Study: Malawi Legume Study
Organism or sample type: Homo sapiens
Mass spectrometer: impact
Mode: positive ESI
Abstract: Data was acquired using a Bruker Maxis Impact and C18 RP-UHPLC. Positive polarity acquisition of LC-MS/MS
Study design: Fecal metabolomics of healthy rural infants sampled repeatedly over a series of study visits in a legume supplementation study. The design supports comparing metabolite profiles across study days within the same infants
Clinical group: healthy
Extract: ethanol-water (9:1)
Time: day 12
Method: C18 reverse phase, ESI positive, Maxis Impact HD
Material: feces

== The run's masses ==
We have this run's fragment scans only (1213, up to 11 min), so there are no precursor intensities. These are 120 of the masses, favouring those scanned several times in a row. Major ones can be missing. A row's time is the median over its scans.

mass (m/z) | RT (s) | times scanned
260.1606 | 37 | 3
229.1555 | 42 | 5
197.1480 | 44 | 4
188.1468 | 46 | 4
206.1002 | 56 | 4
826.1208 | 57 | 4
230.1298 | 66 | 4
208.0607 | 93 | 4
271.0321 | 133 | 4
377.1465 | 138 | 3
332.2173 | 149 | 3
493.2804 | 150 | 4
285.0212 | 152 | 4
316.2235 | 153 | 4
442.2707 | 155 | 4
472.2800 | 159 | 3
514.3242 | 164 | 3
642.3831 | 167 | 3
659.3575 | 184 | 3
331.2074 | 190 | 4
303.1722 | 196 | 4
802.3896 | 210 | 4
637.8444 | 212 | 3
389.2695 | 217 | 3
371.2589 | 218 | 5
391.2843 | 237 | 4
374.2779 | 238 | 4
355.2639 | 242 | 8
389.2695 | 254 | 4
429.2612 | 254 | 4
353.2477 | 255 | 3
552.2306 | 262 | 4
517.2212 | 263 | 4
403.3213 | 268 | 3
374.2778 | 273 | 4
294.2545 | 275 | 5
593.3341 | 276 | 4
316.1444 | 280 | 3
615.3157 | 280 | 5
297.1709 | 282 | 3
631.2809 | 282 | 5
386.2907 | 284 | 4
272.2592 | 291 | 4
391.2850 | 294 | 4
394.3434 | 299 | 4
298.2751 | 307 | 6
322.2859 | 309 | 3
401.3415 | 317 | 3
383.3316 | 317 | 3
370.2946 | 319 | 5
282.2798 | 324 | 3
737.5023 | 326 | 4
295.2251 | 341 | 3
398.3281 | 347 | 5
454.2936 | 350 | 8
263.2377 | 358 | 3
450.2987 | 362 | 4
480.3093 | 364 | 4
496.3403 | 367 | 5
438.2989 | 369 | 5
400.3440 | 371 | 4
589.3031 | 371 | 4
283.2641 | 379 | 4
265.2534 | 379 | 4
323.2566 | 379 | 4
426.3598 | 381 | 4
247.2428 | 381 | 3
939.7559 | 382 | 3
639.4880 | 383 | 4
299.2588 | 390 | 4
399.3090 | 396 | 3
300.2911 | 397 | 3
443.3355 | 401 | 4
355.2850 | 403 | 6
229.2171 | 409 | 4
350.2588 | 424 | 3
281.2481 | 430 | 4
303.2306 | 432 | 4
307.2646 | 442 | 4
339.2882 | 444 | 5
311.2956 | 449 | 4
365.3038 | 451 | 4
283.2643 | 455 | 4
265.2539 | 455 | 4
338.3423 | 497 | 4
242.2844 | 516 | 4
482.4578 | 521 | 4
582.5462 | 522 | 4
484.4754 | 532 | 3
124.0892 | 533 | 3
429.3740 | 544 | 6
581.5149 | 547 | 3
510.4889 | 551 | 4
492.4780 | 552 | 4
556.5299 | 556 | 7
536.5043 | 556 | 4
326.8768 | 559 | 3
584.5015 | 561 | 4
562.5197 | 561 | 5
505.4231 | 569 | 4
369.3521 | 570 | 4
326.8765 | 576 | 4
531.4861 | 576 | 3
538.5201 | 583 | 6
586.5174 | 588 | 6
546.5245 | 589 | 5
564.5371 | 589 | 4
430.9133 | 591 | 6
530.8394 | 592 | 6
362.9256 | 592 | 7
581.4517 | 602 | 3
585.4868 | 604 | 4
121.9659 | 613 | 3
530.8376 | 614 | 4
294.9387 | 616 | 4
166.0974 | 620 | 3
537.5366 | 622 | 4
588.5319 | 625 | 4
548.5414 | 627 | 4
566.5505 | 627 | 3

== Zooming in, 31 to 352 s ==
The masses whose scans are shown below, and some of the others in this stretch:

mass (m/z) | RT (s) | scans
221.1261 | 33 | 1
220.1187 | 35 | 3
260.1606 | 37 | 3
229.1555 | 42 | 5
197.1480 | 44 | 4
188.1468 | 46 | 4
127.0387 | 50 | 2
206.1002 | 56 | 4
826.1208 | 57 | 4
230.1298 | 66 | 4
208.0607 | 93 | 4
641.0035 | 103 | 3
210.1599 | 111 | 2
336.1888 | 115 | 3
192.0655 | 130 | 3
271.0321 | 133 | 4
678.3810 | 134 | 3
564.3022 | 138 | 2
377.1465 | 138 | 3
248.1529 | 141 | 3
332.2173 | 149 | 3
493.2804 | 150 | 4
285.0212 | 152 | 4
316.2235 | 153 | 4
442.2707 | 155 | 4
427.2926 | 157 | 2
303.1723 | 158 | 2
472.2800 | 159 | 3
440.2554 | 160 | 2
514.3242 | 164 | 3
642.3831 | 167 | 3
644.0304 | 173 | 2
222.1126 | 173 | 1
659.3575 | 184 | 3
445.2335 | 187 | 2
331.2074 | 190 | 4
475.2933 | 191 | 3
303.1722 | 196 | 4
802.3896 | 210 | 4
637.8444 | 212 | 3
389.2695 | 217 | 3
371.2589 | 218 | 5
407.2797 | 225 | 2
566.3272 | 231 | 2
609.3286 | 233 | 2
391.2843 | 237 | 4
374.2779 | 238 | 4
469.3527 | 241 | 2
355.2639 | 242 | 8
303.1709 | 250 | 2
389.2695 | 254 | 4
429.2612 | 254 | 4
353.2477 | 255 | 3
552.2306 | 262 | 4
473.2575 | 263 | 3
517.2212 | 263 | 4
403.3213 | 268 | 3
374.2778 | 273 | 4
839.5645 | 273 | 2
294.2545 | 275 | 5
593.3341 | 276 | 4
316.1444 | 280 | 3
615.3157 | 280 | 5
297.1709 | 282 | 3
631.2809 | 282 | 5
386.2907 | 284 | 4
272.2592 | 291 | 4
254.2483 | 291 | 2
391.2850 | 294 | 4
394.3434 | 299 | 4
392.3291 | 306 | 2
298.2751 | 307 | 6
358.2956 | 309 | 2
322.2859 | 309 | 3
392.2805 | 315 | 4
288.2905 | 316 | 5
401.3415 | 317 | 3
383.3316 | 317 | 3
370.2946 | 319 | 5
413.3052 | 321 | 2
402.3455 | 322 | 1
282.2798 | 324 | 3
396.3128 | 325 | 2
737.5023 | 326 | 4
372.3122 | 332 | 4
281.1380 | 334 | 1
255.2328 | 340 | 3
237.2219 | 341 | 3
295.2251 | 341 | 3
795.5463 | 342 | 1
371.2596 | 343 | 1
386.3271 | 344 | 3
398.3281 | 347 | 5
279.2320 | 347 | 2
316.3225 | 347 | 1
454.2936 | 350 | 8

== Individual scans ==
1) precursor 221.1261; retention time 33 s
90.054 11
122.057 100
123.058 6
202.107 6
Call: The ion is C10H18N2NaO2+. Estimated probability 0.92.
Peak assignments:
90.054 C3H8NO2+
122.057 C5H9NNaO+ (loss of C5H9NO)

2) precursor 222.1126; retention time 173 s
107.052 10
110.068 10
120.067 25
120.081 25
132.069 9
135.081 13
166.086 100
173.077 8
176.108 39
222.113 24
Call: Ion C12H16NO3+, likely [M+H]+ of C12H15NO3; structure open. Estimated probability 0.97.
Possible structures for C12H15NO3 [M+H]+ (probability):
3-phenyl-2-(propanoylamino)propanoic acid, CCC(=O)NC(Cc1ccccc1)C(=O)O, p=0.31
other, p=0.69
Peak assignments:
120.081 C8H10N+
135.081 C9H11O+ (loss of C3H5NO2)
166.086 C9H12NO2+ (loss of C3H4O)
176.108 C11H14NO+ (loss of CH2O2)
222.113 C12H16NO3+ (precursor)

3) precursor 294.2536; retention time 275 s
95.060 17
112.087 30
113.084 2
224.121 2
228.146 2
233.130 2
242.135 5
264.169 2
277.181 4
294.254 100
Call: Ion C17H32N3O+, likely [M+H]+ of C17H31N3O; structure open. Estimated probability 0.95.
Possible structures for C17H31N3O [M+H]+ (probability):
histamine-C12:0, CCCCCCCCCCCC(=O)NCCc1ncc[nH]1, p=0.10
other, p=0.90
Peak assignments:
95.060 C5H7N2+
112.087 C5H10N3+
294.254 C17H32N3O+ (precursor)

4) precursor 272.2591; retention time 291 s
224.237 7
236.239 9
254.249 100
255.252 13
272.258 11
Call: The ion is C16H34NO2+. This scan alone may not settle the call.

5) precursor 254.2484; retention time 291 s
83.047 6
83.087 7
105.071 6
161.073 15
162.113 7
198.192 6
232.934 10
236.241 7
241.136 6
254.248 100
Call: Ion formula probably C16H32NO+. This scan alone may not settle the call.

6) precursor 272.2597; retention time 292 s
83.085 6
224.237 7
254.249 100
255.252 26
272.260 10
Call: The ion is C16H34NO2+. This scan alone may not settle the call. Estimated probability 0.96.
Peak assignments:
83.085 C6H11+
224.237 C15H30N+ (loss of CH4O2)
254.249 C16H32NO+ (loss of H2O)
272.260 C16H34NO2+ (precursor)

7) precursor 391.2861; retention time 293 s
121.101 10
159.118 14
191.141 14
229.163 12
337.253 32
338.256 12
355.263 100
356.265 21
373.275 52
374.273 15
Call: The ion is C24H39O4+. This scan alone may not settle the call. Estimated probability 0.98.
Peak assignments:
121.101 C9H13+
337.253 C24H33O+ (loss of 3 H2O)
355.263 C24H35O2+ (loss of 2 H2O)
373.275 C24H37O3+ (loss of H2O)

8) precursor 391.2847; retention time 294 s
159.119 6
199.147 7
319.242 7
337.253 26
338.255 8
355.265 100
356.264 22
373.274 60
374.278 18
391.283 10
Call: [M+H-H2O]+ of C24H40O5; probably cholic acid, CC(CCC(=O)O)C1CCC2C3C(O)CC4CC(O)CCC4(C)C3CC(O)C12C or a near isomer. Estimated probability 0.75.
Possible structures (probability):
cholic acid, CC(CCC(=O)O)C1CCC2C3C(O)CC4CC(O)CCC4(C)C3CC(O)C12C as [M+H-H2O]+, p=0.36
CC(CCC(=O)O)C1CCC2C3CCC4CC(O)CCC4(C)C34OC4CC12C as [M+H]+, p=0.04
3beta-Hydroxy-11-oxo-5beta-cholan-24-oic Acid, CC(CCC(=O)O)C1CCC2C3CCC4CC(O)CCC4(C)C3C(=O)CC12C as [M+H]+, p=0.04
CC(CCC(=O)O)C1CCC2C3C(O)CC4CC(O)CCC4(C)C3C(O)CC12C as [M+H-H2O]+, p=0.04
3alpha,12alpha,15alpha-Trihydroxy-5beta-cholan-24-oic Acid, CC(CCC(=O)O)C1CC(O)C2C3CCC4CC(O)CCC4(C)C3CC(O)C12C as [M+H-H2O]+, p=0.04
other, p=0.48
Peak assignments:
199.147 C15H19+
319.242 C24H31+
337.253 C24H33O+ (loss of 3 H2O)
355.265 C24H35O2+ (loss of 2 H2O)
373.274 C24H37O3+ (loss of H2O)
391.283 C24H39O4+ (precursor)

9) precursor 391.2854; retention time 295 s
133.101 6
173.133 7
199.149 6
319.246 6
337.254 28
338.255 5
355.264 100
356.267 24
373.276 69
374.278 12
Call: The ion is C24H39O4+. This scan alone may not settle the call. Estimated probability 0.98.
Peak assignments:
133.101 C10H13+
173.133 C13H17+
199.149 C15H19+
337.254 C24H33O+ (loss of 3 H2O)
355.264 C24H35O2+ (loss of 2 H2O)

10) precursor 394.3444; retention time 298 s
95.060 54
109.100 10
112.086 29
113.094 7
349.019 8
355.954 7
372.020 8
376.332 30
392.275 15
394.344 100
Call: Ion C23H44N3O2+, likely [M+H]+ of C23H43N3O2; structure open. Estimated probability 0.76.
Possible structures for C23H43N3O2 [M+H]+ (probability):
CCCCCCCCCCCCCCCCC(O)C(=O)NCCc1cnc[nH]1 (in silico), p=0.11
3-hydroxyoctadecanoyl histamine, CCCCCCCCCCCCCCCC(O)CC(=O)NCCc1cnc[nH]1 (in silico), p=0.04
other, p=0.85
Peak assignments:
95.060 C5H7N2+
109.100 C8H13+
112.086 C5H10N3+
376.332 C23H42N3O+ (loss of H2O)
394.344 C23H44N3O2+ (precursor)

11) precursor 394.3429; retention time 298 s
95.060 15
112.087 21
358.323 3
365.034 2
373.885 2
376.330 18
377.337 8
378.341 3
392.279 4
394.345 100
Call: The ion is C23H44N3O2+.

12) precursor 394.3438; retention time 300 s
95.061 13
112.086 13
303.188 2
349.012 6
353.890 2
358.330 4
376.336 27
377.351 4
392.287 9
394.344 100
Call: Ion C23H44N3O2+, likely [M+H]+ of C23H43N3O2; structure open.

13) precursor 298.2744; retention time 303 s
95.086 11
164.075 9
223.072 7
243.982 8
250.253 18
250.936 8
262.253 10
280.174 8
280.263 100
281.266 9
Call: Ion C18H36NO2+, likely [M+H]+ of C18H35NO2; structure open. Estimated probability 0.88.
Peak assignments:
95.086 C7H11+
250.253 C17H32N+ (loss of CH4O2)
262.253 C18H32N+ (loss of 2 H2O)
280.263 C18H34NO+ (loss of H2O)

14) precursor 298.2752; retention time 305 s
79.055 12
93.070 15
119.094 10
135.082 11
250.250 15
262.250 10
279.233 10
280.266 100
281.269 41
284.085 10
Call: Ion formula probably C18H36NO2+.

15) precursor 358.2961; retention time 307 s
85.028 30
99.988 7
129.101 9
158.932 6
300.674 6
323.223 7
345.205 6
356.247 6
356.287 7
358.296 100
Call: Ion formula probably C20H40NO4+.

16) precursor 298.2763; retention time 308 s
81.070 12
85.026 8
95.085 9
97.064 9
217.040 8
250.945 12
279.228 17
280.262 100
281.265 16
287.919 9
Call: The ion is C18H36NO2+. This scan alone may not settle the call. Estimated probability 0.94.
Peak assignments:
81.070 C6H9+
95.085 C7H11+
280.262 C18H34NO+ (loss of H2O)

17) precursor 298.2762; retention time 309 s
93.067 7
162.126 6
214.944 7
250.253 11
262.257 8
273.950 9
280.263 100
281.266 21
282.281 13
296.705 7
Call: The ion is C18H36NO2+. This scan alone may not settle the call. Estimated probability 0.94.
Peak assignments:
250.253 C17H32N+ (loss of CH4O2)
280.263 C18H34NO+ (loss of H2O)

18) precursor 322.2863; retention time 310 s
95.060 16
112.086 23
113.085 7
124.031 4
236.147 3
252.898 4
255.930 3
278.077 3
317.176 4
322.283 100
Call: Tentatively histamine-C14:0, CCCCCCCCCCCCCC(=O)NCCc1ncc[nH]1 or a related isomer (C19H35N3O, [M+H]+).

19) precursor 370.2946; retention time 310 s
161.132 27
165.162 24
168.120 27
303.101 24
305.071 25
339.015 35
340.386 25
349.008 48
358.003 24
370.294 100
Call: The ion is C21H40NO4+. This scan alone may not settle the call. Much of the strong signal is not assigned to this ion.

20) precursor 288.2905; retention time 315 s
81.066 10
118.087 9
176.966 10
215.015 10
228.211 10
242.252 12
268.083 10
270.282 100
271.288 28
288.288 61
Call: Ion formula probably C17H38NO2+.

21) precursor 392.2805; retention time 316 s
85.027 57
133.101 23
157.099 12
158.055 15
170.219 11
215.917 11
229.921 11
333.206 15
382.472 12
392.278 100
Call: Ion formula probably C23H38NO4+.

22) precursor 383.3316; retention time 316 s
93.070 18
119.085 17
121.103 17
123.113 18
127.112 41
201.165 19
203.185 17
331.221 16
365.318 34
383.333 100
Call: The ion is C27H43O+.

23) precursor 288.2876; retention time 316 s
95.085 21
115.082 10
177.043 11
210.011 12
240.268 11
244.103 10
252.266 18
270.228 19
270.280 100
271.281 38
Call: Losses from the precursor: 2 H2O to 252.266.

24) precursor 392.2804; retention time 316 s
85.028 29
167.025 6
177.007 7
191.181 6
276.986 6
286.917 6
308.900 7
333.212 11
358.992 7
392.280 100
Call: Ion formula probably C23H38NO4+.

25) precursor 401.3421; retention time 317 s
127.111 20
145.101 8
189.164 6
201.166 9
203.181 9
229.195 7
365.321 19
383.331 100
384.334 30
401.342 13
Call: Tentatively 24-oxocholesterol (LMST01010133), CC(C)C(=O)CCC(C)C1CCC2C3CC=C4CC(O)CCC4(C)C3CCC12C or a related isomer (C27H44O2, [M+H]+). Estimated probability 0.57.
Possible structures for C27H44O2 [M+H]+ (probability):
24-oxocholesterol (LMST01010133), CC(C)C(=O)CCC(C)C1CCC2C3CC=C4CC(O)CCC4(C)C3CCC12C, p=0.26
other, p=0.74
Peak assignments:
127.111 C8H15O+
145.101 C11H13+
189.164 C14H21+
229.195 C17H25+
365.321 C27H41+ (loss of 2 H2O)
383.331 C27H43O+ (loss of H2O)
401.342 C27H45O2+ (precursor)

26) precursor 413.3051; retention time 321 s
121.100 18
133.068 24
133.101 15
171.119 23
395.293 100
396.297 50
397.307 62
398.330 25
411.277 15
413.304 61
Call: The ion is C27H41O3+.

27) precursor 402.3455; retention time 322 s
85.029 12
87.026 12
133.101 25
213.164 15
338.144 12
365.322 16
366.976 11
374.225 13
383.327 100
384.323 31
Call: Low-mass fragments fit 133.101 C10H13+, 85.029 C4H5O2+.

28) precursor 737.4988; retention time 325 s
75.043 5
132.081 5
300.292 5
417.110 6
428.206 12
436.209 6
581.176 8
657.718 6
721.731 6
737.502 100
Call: Low-mass fragments fit 132.081 C9H10N+.

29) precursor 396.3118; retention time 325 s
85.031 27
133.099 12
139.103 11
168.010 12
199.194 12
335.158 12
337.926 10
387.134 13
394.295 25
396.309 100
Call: Ion formula probably C23H42NO4+.

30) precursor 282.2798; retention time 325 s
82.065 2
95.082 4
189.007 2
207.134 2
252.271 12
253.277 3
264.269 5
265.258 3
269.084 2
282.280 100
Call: The ion is C18H36NO+.

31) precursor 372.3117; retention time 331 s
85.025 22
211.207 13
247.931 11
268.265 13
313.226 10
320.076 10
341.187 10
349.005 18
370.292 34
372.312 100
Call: Ion formula probably C21H42NO4+.

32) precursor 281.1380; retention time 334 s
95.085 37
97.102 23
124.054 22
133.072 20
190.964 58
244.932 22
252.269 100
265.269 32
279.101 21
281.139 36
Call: Ion formula probably C15H21O5+. This scan alone may not settle the call. Much of the strong signal is not assigned to this ion.

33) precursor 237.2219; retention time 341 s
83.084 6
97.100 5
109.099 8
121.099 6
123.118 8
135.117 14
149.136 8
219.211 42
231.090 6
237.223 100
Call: Losses from the precursor: H2O to 219.211. Tentative formulas, best first: C16H29O+ 0.94. Assuming C16H29O+: assigned ions: 219.211 C16H27+, 135.117 C10H15+, 123.118 C9H15+.

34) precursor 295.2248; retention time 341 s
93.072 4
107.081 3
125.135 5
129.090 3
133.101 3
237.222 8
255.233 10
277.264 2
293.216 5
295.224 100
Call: Ion formula probably C16H32NaO3+. This scan alone may not settle the call.

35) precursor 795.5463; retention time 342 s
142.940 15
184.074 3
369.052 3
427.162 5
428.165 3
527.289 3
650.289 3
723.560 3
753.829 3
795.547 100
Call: Ion formula probably C39H80NaO14+. Another ion of the same compound would help confirm this.

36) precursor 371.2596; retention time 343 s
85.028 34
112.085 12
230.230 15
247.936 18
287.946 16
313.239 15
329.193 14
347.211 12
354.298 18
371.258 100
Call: Ion formula probably C24H35O3+. This scan alone may not settle the call.

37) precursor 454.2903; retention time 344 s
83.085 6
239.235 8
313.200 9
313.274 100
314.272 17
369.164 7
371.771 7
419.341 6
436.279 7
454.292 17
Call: The ion is C21H45NO7P+. This scan alone may not settle the call. Estimated probability 0.96.
Peak assignments:
83.085 C6H11+
313.274 C19H37O3+
454.292 C21H45NO7P+ (precursor)

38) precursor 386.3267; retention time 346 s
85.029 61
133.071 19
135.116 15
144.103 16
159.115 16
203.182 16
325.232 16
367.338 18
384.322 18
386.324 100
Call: CAR 15:0, C22H43NO4, [M+H]+; acylcarnitine by its class-specific fragments.
Peak assignments:
85.029 C4H5O2+
135.116 C10H15+
144.103 C7H14NO2+

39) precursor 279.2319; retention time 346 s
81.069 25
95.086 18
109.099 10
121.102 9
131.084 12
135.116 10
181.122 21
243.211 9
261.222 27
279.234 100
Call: Losses from the precursor: H2O to 261.222, 2 H2O to 243.211. Tentative formulas, best first: C18H31O2+ 0.92. Assuming C18H31O2+: assigned product ions: 261.222 C18H29O+, 243.211 C18H27+, 181.122 C11H17O2+, 121.102 C9H13+, 95.086 C7H11+, 81.069 C6H9+.

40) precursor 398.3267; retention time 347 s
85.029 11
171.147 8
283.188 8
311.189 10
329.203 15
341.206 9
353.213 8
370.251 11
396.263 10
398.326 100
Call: Ion formula probably C23H44NO4+.

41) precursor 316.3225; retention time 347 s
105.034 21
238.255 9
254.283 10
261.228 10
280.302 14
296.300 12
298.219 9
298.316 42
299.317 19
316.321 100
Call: Ion formula probably C19H42NO2+.

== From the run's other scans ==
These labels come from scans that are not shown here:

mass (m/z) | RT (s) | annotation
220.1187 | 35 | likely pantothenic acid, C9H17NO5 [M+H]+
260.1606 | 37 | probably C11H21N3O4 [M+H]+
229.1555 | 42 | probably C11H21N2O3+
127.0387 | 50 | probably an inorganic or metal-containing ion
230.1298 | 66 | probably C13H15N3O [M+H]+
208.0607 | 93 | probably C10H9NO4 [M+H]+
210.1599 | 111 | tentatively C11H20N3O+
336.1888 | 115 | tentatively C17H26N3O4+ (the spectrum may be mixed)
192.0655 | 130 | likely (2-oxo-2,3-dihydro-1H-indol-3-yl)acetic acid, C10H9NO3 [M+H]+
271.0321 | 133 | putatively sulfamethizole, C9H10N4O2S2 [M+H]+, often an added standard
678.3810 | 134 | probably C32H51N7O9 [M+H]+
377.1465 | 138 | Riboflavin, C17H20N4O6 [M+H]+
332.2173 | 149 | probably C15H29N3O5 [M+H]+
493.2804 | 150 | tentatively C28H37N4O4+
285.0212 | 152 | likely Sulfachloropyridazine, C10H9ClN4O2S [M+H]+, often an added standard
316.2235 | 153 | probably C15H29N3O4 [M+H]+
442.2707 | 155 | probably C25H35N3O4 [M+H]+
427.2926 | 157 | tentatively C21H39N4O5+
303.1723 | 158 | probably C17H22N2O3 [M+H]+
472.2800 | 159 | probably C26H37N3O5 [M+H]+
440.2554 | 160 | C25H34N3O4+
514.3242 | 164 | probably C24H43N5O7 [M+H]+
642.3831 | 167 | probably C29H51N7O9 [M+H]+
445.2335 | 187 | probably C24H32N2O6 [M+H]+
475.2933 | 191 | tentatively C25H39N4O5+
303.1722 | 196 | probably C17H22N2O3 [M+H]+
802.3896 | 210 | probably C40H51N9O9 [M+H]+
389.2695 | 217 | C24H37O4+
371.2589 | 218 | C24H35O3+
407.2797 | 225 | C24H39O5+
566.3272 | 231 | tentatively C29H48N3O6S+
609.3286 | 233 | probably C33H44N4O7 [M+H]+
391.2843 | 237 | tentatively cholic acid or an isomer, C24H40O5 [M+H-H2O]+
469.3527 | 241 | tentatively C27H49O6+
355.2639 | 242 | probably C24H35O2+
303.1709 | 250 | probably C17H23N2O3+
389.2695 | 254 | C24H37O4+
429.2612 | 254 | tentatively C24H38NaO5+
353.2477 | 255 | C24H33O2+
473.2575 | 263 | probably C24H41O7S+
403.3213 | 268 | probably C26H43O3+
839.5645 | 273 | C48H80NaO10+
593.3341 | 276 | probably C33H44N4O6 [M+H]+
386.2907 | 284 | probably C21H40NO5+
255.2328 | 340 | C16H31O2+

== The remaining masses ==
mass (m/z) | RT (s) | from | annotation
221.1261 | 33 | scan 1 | C10H18N2NaO2+
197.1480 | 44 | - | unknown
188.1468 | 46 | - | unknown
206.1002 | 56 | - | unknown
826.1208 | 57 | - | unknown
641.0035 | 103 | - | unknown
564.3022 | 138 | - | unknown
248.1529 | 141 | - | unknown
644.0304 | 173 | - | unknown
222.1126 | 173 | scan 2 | probably C12H15NO3 [M+H]+
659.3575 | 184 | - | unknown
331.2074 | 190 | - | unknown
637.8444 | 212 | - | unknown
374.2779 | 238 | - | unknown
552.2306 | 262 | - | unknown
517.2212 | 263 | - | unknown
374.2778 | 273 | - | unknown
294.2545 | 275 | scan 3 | probably C17H31N3O [M+H]+
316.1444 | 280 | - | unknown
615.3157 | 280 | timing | probably [M+Na]+ of the molecule that gives 593.3341 (C33H44N4O6)
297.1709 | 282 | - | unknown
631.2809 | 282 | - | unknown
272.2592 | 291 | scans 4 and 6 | probably C16H34NO2+
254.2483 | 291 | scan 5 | tentatively C16H32NO+
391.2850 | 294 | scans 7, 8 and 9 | likely cholic acid or an isomer, C24H40O5 [M+H-H2O]+
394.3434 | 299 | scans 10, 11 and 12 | probably C23H43N3O2 [M+H]+
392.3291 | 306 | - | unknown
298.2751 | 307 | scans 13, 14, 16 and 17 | probably C18H35NO2 [M+H]+
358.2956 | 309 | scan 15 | tentatively C20H40NO4+
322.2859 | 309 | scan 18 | tentatively histamine-C14:0 or an isomer, C19H35N3O [M+H]+
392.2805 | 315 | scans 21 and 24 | tentatively C23H38NO4+
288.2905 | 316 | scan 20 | tentatively C17H38NO2+
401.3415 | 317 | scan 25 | tentatively 24-oxocholesterol (LMST01010133) or an isomer, C27H44O2 [M+H]+
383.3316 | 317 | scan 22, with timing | probably [M+H-H2O]+ of the molecule that gives 401.3415 (tentatively 24-oxocholesterol (LMST01010133) or an isomer)
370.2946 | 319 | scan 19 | probably C21H40NO4+ (the spectrum may be mixed)
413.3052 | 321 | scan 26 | probably C27H41O3+
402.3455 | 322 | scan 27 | unknown
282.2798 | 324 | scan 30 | probably C18H36NO+
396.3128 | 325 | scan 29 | tentatively C23H42NO4+
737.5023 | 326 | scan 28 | unknown
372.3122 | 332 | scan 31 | tentatively C21H42NO4+
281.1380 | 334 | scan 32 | tentatively C15H21O5+ (the spectrum may be mixed)
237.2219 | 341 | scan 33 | unknown
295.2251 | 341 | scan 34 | tentatively C16H32NaO3+
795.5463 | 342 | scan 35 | tentatively C39H80NaO14+
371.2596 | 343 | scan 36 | tentatively C24H35O3+
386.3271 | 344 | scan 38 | CAR 15:0, C22H43NO4 [M+H]+
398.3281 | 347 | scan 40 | tentatively C23H44NO4+
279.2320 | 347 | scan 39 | unknown
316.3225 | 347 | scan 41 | tentatively C19H42NO2+
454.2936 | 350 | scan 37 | probably C21H45NO7P+

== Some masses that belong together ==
- At 276 s, 2 masses probably come from one molecule, C33H44N4O6: 593.3341 [M+H]+ and 615.3157 [M+Na]+.
- At 317 s, 2 masses probably come from one molecule, tentatively 24-oxocholesterol (LMST01010133) or an isomer (C27H44O2): 401.3415 [M+H]+ and 383.3316 [M+H-H2O]+.